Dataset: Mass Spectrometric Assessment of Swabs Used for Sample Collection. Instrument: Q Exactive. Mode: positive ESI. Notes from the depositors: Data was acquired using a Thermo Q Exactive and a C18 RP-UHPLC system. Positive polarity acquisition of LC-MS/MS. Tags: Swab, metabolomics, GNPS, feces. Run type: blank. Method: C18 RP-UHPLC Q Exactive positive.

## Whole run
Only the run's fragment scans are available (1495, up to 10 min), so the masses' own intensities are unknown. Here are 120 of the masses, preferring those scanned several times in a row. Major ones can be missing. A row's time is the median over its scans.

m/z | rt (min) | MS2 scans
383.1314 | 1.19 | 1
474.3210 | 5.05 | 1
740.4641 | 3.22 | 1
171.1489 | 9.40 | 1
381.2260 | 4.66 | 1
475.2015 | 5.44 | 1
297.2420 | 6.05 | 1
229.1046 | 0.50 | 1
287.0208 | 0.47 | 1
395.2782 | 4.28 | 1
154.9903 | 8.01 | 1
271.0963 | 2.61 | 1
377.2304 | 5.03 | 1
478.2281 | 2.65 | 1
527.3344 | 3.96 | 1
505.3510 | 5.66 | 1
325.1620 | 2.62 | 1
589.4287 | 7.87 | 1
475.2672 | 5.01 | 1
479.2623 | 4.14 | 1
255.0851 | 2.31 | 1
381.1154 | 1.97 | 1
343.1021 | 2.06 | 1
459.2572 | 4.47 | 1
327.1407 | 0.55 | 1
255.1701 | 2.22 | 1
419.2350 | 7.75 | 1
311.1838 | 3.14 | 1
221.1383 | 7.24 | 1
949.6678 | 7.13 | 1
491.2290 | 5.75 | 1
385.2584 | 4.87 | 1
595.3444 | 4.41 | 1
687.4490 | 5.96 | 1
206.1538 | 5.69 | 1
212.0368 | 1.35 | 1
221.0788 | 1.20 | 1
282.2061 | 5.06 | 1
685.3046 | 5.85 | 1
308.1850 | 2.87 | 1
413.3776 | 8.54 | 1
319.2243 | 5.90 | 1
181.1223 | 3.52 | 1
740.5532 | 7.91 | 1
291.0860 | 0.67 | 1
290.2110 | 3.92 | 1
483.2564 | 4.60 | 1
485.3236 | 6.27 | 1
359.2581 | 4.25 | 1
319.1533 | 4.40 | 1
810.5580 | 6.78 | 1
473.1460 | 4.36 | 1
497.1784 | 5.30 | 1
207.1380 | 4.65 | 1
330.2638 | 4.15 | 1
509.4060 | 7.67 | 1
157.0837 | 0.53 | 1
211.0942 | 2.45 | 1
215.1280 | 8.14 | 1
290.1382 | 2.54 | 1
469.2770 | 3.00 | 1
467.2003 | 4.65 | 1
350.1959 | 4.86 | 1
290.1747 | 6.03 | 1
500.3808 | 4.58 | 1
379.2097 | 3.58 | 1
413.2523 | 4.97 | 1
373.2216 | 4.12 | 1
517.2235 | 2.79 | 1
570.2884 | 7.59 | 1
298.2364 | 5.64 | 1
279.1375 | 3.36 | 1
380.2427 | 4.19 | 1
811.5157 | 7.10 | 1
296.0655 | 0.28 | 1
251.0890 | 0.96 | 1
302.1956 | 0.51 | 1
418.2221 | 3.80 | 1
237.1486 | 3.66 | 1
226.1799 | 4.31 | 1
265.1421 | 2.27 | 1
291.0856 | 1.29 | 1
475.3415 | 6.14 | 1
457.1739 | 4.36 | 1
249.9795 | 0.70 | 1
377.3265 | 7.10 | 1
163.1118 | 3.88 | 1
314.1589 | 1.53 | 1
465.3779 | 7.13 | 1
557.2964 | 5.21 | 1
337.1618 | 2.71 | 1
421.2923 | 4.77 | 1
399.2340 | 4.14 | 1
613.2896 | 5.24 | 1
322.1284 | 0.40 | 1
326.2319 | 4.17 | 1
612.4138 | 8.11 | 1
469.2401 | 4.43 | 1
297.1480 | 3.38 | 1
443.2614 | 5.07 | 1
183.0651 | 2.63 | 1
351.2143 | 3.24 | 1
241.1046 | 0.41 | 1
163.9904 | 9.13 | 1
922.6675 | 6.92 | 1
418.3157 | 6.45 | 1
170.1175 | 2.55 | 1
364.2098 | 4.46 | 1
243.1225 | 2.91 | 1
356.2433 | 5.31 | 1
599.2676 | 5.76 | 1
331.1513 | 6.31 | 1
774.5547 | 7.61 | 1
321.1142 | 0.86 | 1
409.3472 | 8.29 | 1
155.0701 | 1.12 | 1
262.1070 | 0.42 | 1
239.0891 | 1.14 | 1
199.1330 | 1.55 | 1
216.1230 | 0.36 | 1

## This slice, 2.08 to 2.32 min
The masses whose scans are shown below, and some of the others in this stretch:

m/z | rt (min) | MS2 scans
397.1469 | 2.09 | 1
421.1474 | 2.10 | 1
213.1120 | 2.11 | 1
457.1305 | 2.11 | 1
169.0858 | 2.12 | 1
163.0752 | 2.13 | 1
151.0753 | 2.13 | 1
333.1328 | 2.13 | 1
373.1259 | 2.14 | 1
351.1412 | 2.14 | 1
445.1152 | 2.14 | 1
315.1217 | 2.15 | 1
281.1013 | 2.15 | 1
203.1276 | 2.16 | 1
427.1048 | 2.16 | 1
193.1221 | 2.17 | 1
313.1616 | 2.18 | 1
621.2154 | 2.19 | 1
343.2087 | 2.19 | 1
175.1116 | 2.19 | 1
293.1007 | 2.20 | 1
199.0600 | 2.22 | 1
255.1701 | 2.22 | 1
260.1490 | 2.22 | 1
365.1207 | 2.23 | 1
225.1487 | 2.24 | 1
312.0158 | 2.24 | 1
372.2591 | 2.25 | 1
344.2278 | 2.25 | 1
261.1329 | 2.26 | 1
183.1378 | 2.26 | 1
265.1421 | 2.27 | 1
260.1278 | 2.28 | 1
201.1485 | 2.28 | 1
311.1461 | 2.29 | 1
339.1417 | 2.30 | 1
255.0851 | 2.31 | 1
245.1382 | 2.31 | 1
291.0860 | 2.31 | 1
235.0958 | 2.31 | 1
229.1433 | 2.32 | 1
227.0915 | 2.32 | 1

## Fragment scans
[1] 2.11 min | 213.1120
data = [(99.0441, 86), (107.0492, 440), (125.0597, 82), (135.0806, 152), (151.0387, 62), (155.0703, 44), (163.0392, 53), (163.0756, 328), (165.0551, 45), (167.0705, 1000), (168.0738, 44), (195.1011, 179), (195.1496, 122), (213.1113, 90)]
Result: The ion is C11H17O4+. (p = 1.00).
Fragment ions: 99.0441 C5H7O2+; 107.0492 C7H7O+; 125.0597 C7H9O2+ loss of C4H8O2; 135.0806 C9H11O+ loss of C2H6O3; 151.0387 C8H7O3+; 155.0703 C8H11O3+ loss of C3H6O; 163.0756 C10H11O2+; 165.0551 C9H9O3+; 167.0705 C9H11O3+ loss of C2H6O; 195.1011 C11H15O3+ loss of H2O; 213.1113 precursor

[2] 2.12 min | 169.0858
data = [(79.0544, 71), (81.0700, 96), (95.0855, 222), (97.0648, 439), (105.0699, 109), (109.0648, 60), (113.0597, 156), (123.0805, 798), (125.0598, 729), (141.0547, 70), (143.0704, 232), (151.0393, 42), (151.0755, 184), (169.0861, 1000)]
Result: The ion is C9H13O3+. (p = 0.99).
Fragment ions: 79.0544 C6H7+ loss of C3H6O3; 81.0700 C6H9+ loss of C3H4O3; 95.0855 C7H11+ loss of C2H2O3; 97.0648 C6H9O+ loss of C3H4O2; 105.0699 C8H9+ loss of CH2O2 + H2O; 109.0648 C7H9O+ loss of C2H4O2; 113.0597 C6H9O2+ loss of C3H4O; 125.0598 C7H9O2+ loss of C2H4O; 141.0547 C7H9O3+ loss of C2H4; 143.0704 C7H11O3+ loss of C2H2; 151.0755 C9H11O2+ loss of H2O; 169.0861 precursor

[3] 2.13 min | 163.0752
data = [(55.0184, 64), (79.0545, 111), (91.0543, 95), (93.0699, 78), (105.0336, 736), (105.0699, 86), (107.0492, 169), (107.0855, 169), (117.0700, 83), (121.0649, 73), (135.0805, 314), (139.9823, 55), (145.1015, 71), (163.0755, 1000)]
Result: The ion is C10H11O2+. May be an in-source fragment. (p = 1.00).
Fragment ions: 55.0184 C3H3O+; 79.0545 C6H7+ loss of C4H4O2; 91.0543 C7H7+ loss of C3H4O2; 93.0699 C7H9+ loss of C3H2O2; 105.0336 C7H5O+ loss of C3H6O; 105.0699 C8H9+ loss of C2H2O2; 107.0492 C7H7O+ loss of C3H4O; 107.0855 C8H11+ loss of C2O2; 117.0700 C9H9+ loss of CH2O2; 121.0649 C8H9O+ loss of C2H2O; 135.0805 C9H11O+ loss of CO; 163.0755 precursor

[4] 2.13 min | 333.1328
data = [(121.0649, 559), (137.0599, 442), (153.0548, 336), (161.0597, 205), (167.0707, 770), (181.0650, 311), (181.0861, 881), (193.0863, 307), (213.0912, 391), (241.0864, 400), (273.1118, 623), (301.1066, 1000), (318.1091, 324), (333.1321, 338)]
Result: The ion is C18H21O6+. (p = 1.00).
Fragment ions: 121.0649 C8H9O+; 137.0599 C8H9O2+; 153.0548 C8H9O3+; 161.0597 C10H9O2+; 167.0707 C9H11O3+; 181.0650 C13H9O+; 181.0861 C10H13O3+; 193.0863 C11H13O3+; 213.0912 C14H13O2+; 241.0864 C15H13O3+ loss of C3H8O3; 273.1118 C16H17O4+ loss of C2H4O2; 301.1066 C17H17O5+ loss of CH4O; 318.1091 C17H18O6+•; 333.1321 precursor

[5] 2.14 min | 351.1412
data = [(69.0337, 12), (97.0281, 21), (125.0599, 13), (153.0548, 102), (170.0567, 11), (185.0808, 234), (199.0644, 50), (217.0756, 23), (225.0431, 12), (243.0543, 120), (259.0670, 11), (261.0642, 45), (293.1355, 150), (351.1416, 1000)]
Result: [M+Na]+ of C16H24O7; a weak lead is CC(O)CCc1ccc(OC2OC(CO)C(O)C(O)C2O)cc1 or something close to it. This ion alone may not settle the call. (p = 0.60).
Fragment ions: 69.0337 C4H5O+; 97.0281 C5H5O2+; 125.0599 C7H9O2+; 153.0548 C8H9O3+; 185.0808 C9H13O4+; 293.1355 C14H22NaO5+ loss of C2H2O2; 351.1416 precursor

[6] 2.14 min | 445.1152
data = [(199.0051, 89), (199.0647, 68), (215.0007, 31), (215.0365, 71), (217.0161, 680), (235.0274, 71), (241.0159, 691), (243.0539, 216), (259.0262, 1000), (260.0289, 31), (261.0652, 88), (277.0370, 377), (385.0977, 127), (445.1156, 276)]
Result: Ranked ion formulas (unconfirmed): C18H22N4NaO6S+, score 0.11. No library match.

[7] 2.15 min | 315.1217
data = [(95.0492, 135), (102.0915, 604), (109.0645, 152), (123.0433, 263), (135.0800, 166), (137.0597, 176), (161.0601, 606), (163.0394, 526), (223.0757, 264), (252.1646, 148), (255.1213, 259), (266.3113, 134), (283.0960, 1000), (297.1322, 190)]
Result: The ion is C18H19O5+. This scan alone may not settle the call. (p = 0.93).
Fragment ions: 95.0492 C6H7O+; 109.0645 C7H9O+; 123.0433 C7H7O2+; 135.0800 C9H11O+; 137.0597 C8H9O2+; 161.0601 C10H9O2+; 163.0394 C9H7O3+; 223.0757 C15H11O2+ loss of C3H8O3; 283.0960 C17H15O4+ loss of CH4O

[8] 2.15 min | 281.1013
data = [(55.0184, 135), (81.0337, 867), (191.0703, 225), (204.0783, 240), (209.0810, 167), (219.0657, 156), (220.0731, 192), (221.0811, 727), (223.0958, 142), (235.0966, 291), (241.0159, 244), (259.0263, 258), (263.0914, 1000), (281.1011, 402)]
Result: The ion is C14H17O6+. (p = 0.99).
Fragment ions: 55.0184 C3H3O+; 81.0337 C5H5O+; 191.0703 C11H11O3+ loss of C3H6O3; 204.0783 C12H12O3+•; 209.0810 C11H13O4+ loss of C3H4O2; 219.0657 C12H11O4+ loss of C2H6O2; 220.0731 C12H12O4+•; 221.0811 C12H13O4+ loss of C2H4O2; 223.0958 C12H15O4+ loss of C2H2O2; 235.0966 C13H15O4+ loss of CH2O2; 263.0914 C14H15O5+ loss of H2O; 281.1011 precursor

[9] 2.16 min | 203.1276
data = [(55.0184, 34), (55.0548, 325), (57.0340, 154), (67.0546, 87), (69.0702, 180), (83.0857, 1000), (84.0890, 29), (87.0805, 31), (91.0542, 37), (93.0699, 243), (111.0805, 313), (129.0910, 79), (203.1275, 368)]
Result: The ion is C10H19O4+. (p = 1.00).
Fragment ions: 55.0548 C4H7+; 57.0340 C3H5O+; 67.0546 C5H7+; 69.0702 C5H9+; 83.0857 C6H11+; 93.0699 C7H9+; 111.0805 C7H11O+ loss of C3H8O3; 129.0910 C7H13O2+ loss of C3H6O2; 203.1275 precursor
Chance of each structure: O=C(CCCCCCO)OCC(O)CO as [M+H-H2O]+ (in silico), p=11%; 2,3-dihydroxypropyl hept-4-enoate, CCC=CCCC(=O)OCC(O)CO as [M+H]+, p=4%; other, p=85%

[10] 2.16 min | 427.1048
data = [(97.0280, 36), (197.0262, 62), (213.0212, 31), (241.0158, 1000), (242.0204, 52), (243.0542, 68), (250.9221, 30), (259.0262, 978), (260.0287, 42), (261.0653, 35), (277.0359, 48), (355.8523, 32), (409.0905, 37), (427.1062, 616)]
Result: Ranked ion formulas (unconfirmed): C18H20N4NaO5S+, score 0.10. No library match.

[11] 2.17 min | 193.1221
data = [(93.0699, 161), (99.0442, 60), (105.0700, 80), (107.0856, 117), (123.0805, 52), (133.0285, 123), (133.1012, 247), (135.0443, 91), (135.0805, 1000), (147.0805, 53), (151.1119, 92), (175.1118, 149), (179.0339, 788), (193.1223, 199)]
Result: The ion is C12H17O2+. (p = 0.99).
Fragment ions: 93.0699 C7H9+; 99.0442 C5H7O2+ loss of C7H10; 105.0700 C8H9+ loss of C4H8O2; 107.0856 C8H11+ loss of C4H6O2; 133.1012 C10H13+ loss of C2H4O2; 135.0443 C8H7O2+ loss of C4H10; 135.0805 C9H11O+ loss of C3H6O; 147.0805 C10H11O+ loss of C2H6O; 151.1119 C10H15O+ loss of C2H2O; 175.1118 C12H15O+ loss of H2O; 193.1223 precursor

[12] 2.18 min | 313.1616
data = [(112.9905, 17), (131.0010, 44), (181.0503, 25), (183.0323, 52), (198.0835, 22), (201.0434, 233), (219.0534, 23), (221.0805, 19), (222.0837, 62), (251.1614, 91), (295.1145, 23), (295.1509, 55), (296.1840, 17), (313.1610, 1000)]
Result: Losses from the precursor: H2O to 295.1509. No formula scored well. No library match.

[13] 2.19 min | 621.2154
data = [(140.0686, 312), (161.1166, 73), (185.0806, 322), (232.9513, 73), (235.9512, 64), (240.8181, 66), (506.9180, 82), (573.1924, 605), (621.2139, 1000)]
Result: The ion is C28H38NaO14+. This scan alone may not settle the call. (p = 0.91).
Fragment ions: 161.1166 C8H17O3+; 185.0806 C9H13O4+; 573.1924 C27H34NaO12+ loss of CH4O2; 621.2139 precursor

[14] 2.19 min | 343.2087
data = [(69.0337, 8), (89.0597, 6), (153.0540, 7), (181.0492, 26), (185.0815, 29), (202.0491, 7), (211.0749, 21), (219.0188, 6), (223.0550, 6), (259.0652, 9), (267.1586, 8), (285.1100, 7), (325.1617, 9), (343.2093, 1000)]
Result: By mass alone: 89.0597 C4H9O2+, 69.0337 C4H5O+. No formula scored well. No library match.

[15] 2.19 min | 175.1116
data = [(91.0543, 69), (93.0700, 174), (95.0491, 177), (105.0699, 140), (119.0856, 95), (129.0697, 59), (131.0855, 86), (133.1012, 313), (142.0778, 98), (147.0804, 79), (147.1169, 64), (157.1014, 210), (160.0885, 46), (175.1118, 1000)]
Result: The ion is C12H15O+. (p = 1.00).
Fragment ions: 91.0543 C7H7+ loss of C5H8O; 93.0700 C7H9+ loss of C5H6O; 95.0491 C6H7O+ loss of C6H8; 105.0699 C8H9+ loss of C4H6O; 119.0856 C9H11+ loss of C3H4O; 129.0697 C10H9+ loss of C2H6O; 131.0855 C10H11+ loss of C2H4O; 133.1012 C10H13+ loss of C2H2O; 142.0778 C11H10+•; 147.0804 C10H11O+ loss of C2H4; 147.1169 C11H15+ loss of CO; 157.1014 C12H13+ loss of H2O; 160.0885 C11H12O+•; 175.1118 precursor

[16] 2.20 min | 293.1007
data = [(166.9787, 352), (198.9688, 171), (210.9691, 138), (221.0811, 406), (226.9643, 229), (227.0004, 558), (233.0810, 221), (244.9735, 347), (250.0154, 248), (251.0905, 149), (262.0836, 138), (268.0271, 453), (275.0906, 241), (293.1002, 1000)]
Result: Losses from the precursor: H2O to 275.0906, C2H2O to 251.0905, C2H4O2 to 233.0810. No formula scored well. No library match.

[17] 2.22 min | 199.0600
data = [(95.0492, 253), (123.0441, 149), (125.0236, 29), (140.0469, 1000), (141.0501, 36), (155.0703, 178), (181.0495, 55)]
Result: Level 2: Syringic acid | C9H10O5 | [M+H]+ | COc1cc(C(=O)O)cc(OC)c1O.
Fragment ions: 95.0492 C6H7O+; 123.0441 C7H7O2+ loss of C2H4O3; 125.0236 C6H5O3+ loss of C3H6O2; 140.0469 C7H8O3+•; 155.0703 C8H11O3+ loss of CO2; 181.0495 C9H9O4+ loss of H2O

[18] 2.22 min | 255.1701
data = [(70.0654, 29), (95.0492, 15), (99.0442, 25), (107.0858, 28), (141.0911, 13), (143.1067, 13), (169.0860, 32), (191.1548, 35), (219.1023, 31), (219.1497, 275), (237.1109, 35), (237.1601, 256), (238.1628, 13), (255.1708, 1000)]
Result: The ion is C13H23N2O3+. (p = 0.96).
Fragment ions: 70.0654 C4H8N+; 95.0492 C6H7O+; 99.0442 C5H7O2+; 107.0858 C8H11+; 141.0911 C8H13O2+; 143.1067 C8H15O2+; 169.0860 C9H13O3+ loss of C4H10N2; 191.1548 C12H19N2+ loss of CH2O2 + H2O; 219.1497 C13H19N2O+ loss of 2 H2O; 237.1601 C13H21N2O2+ loss of H2O; 255.1708 precursor

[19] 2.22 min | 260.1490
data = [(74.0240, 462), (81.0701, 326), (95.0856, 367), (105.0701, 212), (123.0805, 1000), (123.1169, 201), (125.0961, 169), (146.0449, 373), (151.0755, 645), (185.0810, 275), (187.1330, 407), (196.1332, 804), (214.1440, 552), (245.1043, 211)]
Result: Ion C12H22NO5+, likely [M+H]+ of C12H21NO5; structure open. (p = 0.92).
Fragment ions: 74.0240 C2H4NO2+; 81.0701 C6H9+; 95.0856 C7H11+; 105.0701 C8H9+; 123.1169 C9H15+; 146.0449 C5H8NO4+; 151.0755 C9H11O2+; 185.0810 C9H13O4+ loss of C3H9NO; 187.1330 C10H19O3+ loss of C2H3NO2; 196.1332 C11H18NO2+ loss of CH2O2 + H2O; 214.1440 C11H20NO3+ loss of CH2O2

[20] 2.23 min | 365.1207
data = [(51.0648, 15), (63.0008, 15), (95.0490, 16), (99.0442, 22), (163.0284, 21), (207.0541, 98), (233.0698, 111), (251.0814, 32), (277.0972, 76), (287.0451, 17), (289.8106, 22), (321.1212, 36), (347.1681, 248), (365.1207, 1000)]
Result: By mass alone: 99.0442 C5H7O2+, 95.0490 C6H7O+. No formula scored well. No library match.

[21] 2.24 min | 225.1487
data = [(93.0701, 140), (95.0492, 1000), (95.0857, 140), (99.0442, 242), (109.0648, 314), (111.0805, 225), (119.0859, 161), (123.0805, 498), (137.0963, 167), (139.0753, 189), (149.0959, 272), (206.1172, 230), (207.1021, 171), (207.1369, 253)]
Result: The ion is C13H21O3+. (p = 1.00).
Fragment ions: 93.0701 C7H9+; 95.0492 C6H7O+; 95.0857 C7H11+; 99.0442 C5H7O2+; 109.0648 C7H9O+; 111.0805 C7H11O+; 119.0859 C9H11+; 137.0963 C9H13O+ loss of C4H8O2; 139.0753 C8H11O2+ loss of C5H10O; 149.0959 C10H13O+ loss of C3H8O2

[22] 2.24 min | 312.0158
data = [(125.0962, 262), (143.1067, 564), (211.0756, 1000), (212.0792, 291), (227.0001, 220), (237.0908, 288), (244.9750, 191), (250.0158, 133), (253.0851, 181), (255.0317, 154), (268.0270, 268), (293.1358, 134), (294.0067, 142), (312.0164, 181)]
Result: Best ion formula, uncertain: C10H13NNaO5P2+.

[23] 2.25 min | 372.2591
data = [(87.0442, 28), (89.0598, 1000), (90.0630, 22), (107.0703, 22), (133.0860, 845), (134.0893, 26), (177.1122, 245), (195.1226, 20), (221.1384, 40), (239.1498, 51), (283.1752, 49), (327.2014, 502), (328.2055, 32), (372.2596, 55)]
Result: Ion C16H38NO8+, likely [M+NH4]+ of C16H34O8; structure open. (p = 0.95).
Fragment ions: 89.0598 C4H9O2+; 133.0860 C6H13O3+; 177.1122 C8H17O4+; 239.1498 C10H23O6+; 283.1752 C12H27O7+ loss of C4H11NO; 327.2014 C14H31O8+ loss of C2H7N; 372.2596 precursor
Chance of each structure for C16H34O8 [M+NH4]+: CCOCCOCCOCCOCCOCCOCCOCCO, p=20%; other, p=80%

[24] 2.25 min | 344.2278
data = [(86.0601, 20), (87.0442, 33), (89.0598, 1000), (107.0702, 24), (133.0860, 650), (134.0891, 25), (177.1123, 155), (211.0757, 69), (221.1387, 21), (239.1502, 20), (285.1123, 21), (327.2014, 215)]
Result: Best structure, with high confidence: heptaethylene glycol, OCCOCCOCCOCCOCCOCCOCCO (C14H30O8, [M+NH4]+). (p = 0.96).
Fragment ions: 89.0598 C4H9O2+ from *CCOCCO; 133.0860 C6H13O3+ from *CCOCCOCCO; 177.1123 C8H17O4+ from *CCOCCOCCOCCO; 327.2014 C14H31O8+ loss of NH3
Chance of each structure for C14H30O8 [M+NH4]+: heptaethylene glycol, OCCOCCOCCOCCOCCOCCOCCO, p=96%; other, p=4%

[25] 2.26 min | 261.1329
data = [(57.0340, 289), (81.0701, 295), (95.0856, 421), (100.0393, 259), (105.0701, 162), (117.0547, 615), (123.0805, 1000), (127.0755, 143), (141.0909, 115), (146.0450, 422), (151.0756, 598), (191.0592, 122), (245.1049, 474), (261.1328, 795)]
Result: The ion is C12H21O6+. (p = 0.99).
Fragment ions: 57.0340 C3H5O+; 81.0701 C6H9+; 95.0856 C7H11+; 105.0701 C8H9+; 117.0547 C5H9O3+; 127.0755 C7H11O2+; 141.0909 C8H13O2+; 151.0756 C9H11O2+; 261.1328 precursor

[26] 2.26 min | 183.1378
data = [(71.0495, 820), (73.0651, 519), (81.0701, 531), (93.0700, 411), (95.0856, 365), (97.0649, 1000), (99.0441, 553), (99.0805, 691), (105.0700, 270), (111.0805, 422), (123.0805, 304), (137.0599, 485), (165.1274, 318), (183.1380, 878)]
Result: The ion is C11H19O2+. (p = 1.00).
Fragment ions: 71.0495 C4H7O+; 73.0651 C4H9O+; 81.0701 C6H9+; 93.0700 C7H9+ loss of C4H10O2; 95.0856 C7H11+ loss of C4H8O2; 97.0649 C6H9O+ loss of C5H10O; 99.0441 C5H7O2+ loss of C6H12; 99.0805 C6H11O+ loss of C5H8O; 105.0700 C8H9+; 111.0805 C7H11O+ loss of C4H8O; 165.1274 C11H17O+ loss of H2O; 183.1380 precursor

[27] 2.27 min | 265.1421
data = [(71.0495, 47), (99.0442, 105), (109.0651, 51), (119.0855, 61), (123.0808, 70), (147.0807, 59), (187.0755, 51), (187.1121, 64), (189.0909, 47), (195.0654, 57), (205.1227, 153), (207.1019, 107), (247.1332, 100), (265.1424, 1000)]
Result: The ion is C15H21O4+. (p = 1.00).
Fragment ions: 71.0495 C4H7O+; 99.0442 C5H7O2+; 109.0651 C7H9O+; 119.0855 C9H11+; 147.0807 C10H11O+; 187.0755 C12H11O2+; 187.1121 C13H15O+ loss of C2H6O3; 189.0909 C12H13O2+ loss of C3H8O2; 195.0654 C10H11O4+ loss of C5H10; 205.1227 C13H17O2+ loss of C2H4O2; 207.1019 C12H15O3+ loss of C3H6O; 247.1332 C15H19O3+ loss of H2O; 265.1424 precursor
Chance of each structure: artemisinin, CC1CCC2C(C)C(=O)OC3OC4(C)CCC1C32OO4 as [M+H-H2O]+, p=8%; 3-Deoxy-11,13-dihydroisosecotanapartholide, CC(=O)CCC1C(C)C(=O)OC1C1=C(C)CCC1=O as [M+H]+, p=3%; other, p=89%

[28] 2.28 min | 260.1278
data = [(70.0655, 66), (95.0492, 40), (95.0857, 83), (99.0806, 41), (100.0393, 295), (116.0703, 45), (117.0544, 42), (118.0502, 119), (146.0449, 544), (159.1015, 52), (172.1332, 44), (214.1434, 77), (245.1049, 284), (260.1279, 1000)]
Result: Best ion formula, uncertain: C15H18NO3+. (p = 0.75).
Fragment ions: 70.0655 C4H8N+; 95.0492 C6H7O+; 95.0857 C7H11+; 99.0806 C6H11O+; 100.0393 C4H6NO2+; 116.0703 C5H10NO2+; 117.0544 C5H9O3+; 118.0502 C4H8NO3+; 245.1049 C14H15NO3+•; 260.1279 precursor

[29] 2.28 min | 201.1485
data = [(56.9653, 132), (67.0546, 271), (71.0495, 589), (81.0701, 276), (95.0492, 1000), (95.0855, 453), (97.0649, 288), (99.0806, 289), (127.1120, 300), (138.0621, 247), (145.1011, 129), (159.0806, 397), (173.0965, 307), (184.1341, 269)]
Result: Ion C11H21O3+, likely [M+H]+ of C11H20O3; structure open. (p = 0.85).
Fragment ions: 67.0546 C5H7+; 71.0495 C4H7O+; 81.0701 C6H9+; 95.0492 C6H7O+; 95.0855 C7H11+; 97.0649 C6H9O+; 99.0806 C6H11O+; 127.1120 C8H15O+ loss of C3H6O2

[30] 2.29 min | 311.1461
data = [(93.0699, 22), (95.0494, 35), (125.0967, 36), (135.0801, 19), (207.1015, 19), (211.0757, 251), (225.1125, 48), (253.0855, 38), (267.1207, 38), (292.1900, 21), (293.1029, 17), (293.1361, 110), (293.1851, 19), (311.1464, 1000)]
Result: Best ion formula, uncertain: C14H24NaO6+.

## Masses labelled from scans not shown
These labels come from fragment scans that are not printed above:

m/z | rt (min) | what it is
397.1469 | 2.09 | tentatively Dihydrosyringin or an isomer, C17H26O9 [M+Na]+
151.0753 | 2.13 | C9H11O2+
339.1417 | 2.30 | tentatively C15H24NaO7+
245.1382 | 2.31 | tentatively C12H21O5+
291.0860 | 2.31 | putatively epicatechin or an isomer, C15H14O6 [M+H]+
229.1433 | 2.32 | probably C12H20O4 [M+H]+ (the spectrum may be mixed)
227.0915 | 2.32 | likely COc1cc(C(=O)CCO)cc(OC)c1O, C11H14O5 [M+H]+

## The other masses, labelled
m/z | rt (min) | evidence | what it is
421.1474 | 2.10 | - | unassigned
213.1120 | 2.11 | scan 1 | C11H17O4+
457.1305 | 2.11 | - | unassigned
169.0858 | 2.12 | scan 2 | C9H13O3+
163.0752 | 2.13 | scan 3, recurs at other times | C10H11O2+ (perhaps background, or a peak's tail)
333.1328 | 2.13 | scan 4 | C18H21O6+
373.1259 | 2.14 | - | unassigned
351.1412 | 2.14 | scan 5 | tentatively CC(O)CCc1ccc(OC2OC(CO)C(O)C(O)C2O)cc1 or an isomer, C16H24O7 [M+Na]+
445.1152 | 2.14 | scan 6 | unassigned
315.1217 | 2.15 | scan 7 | probably C18H19O5+
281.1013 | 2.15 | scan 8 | C14H17O6+
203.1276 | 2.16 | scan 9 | C10H19O4+
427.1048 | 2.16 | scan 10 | unassigned
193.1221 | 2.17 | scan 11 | C12H17O2+
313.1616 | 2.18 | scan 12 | unassigned
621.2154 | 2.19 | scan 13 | probably C28H38NaO14+
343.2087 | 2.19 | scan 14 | unassigned
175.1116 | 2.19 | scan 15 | C12H15O+
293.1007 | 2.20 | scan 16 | unassigned
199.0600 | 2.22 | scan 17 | putatively Syringic acid, C9H10O5 [M+H]+
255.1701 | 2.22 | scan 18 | C13H23N2O3+
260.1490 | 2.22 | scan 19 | probably C12H21NO5 [M+H]+
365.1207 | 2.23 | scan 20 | unassigned
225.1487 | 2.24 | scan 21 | C13H21O3+
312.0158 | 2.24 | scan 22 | tentatively C10H13NNaO5P2+
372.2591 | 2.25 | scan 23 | probably C16H34O8 [M+NH4]+, in a PEG-type series, so probably a contaminant
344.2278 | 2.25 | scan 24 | heptaethylene glycol, C14H30O8 [M+NH4]+, usually a lab contaminant
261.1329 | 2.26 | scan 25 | C12H21O6+
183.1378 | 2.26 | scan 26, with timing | probably [M+H-H2O]+ of the molecule that gives 201.1485 (C11H20O3)
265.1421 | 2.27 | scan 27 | C15H21O4+
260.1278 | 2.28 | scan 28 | tentatively C15H18NO3+
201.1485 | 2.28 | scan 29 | probably C11H20O3 [M+H]+
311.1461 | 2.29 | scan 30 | tentatively C14H24NaO6+
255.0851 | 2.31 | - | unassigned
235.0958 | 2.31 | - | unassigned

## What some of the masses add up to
- At 2.28 min, 2 masses probably come from one molecule, C11H20O3: 201.1485 [M+H]+ and 183.1378 [M+H-H2O]+.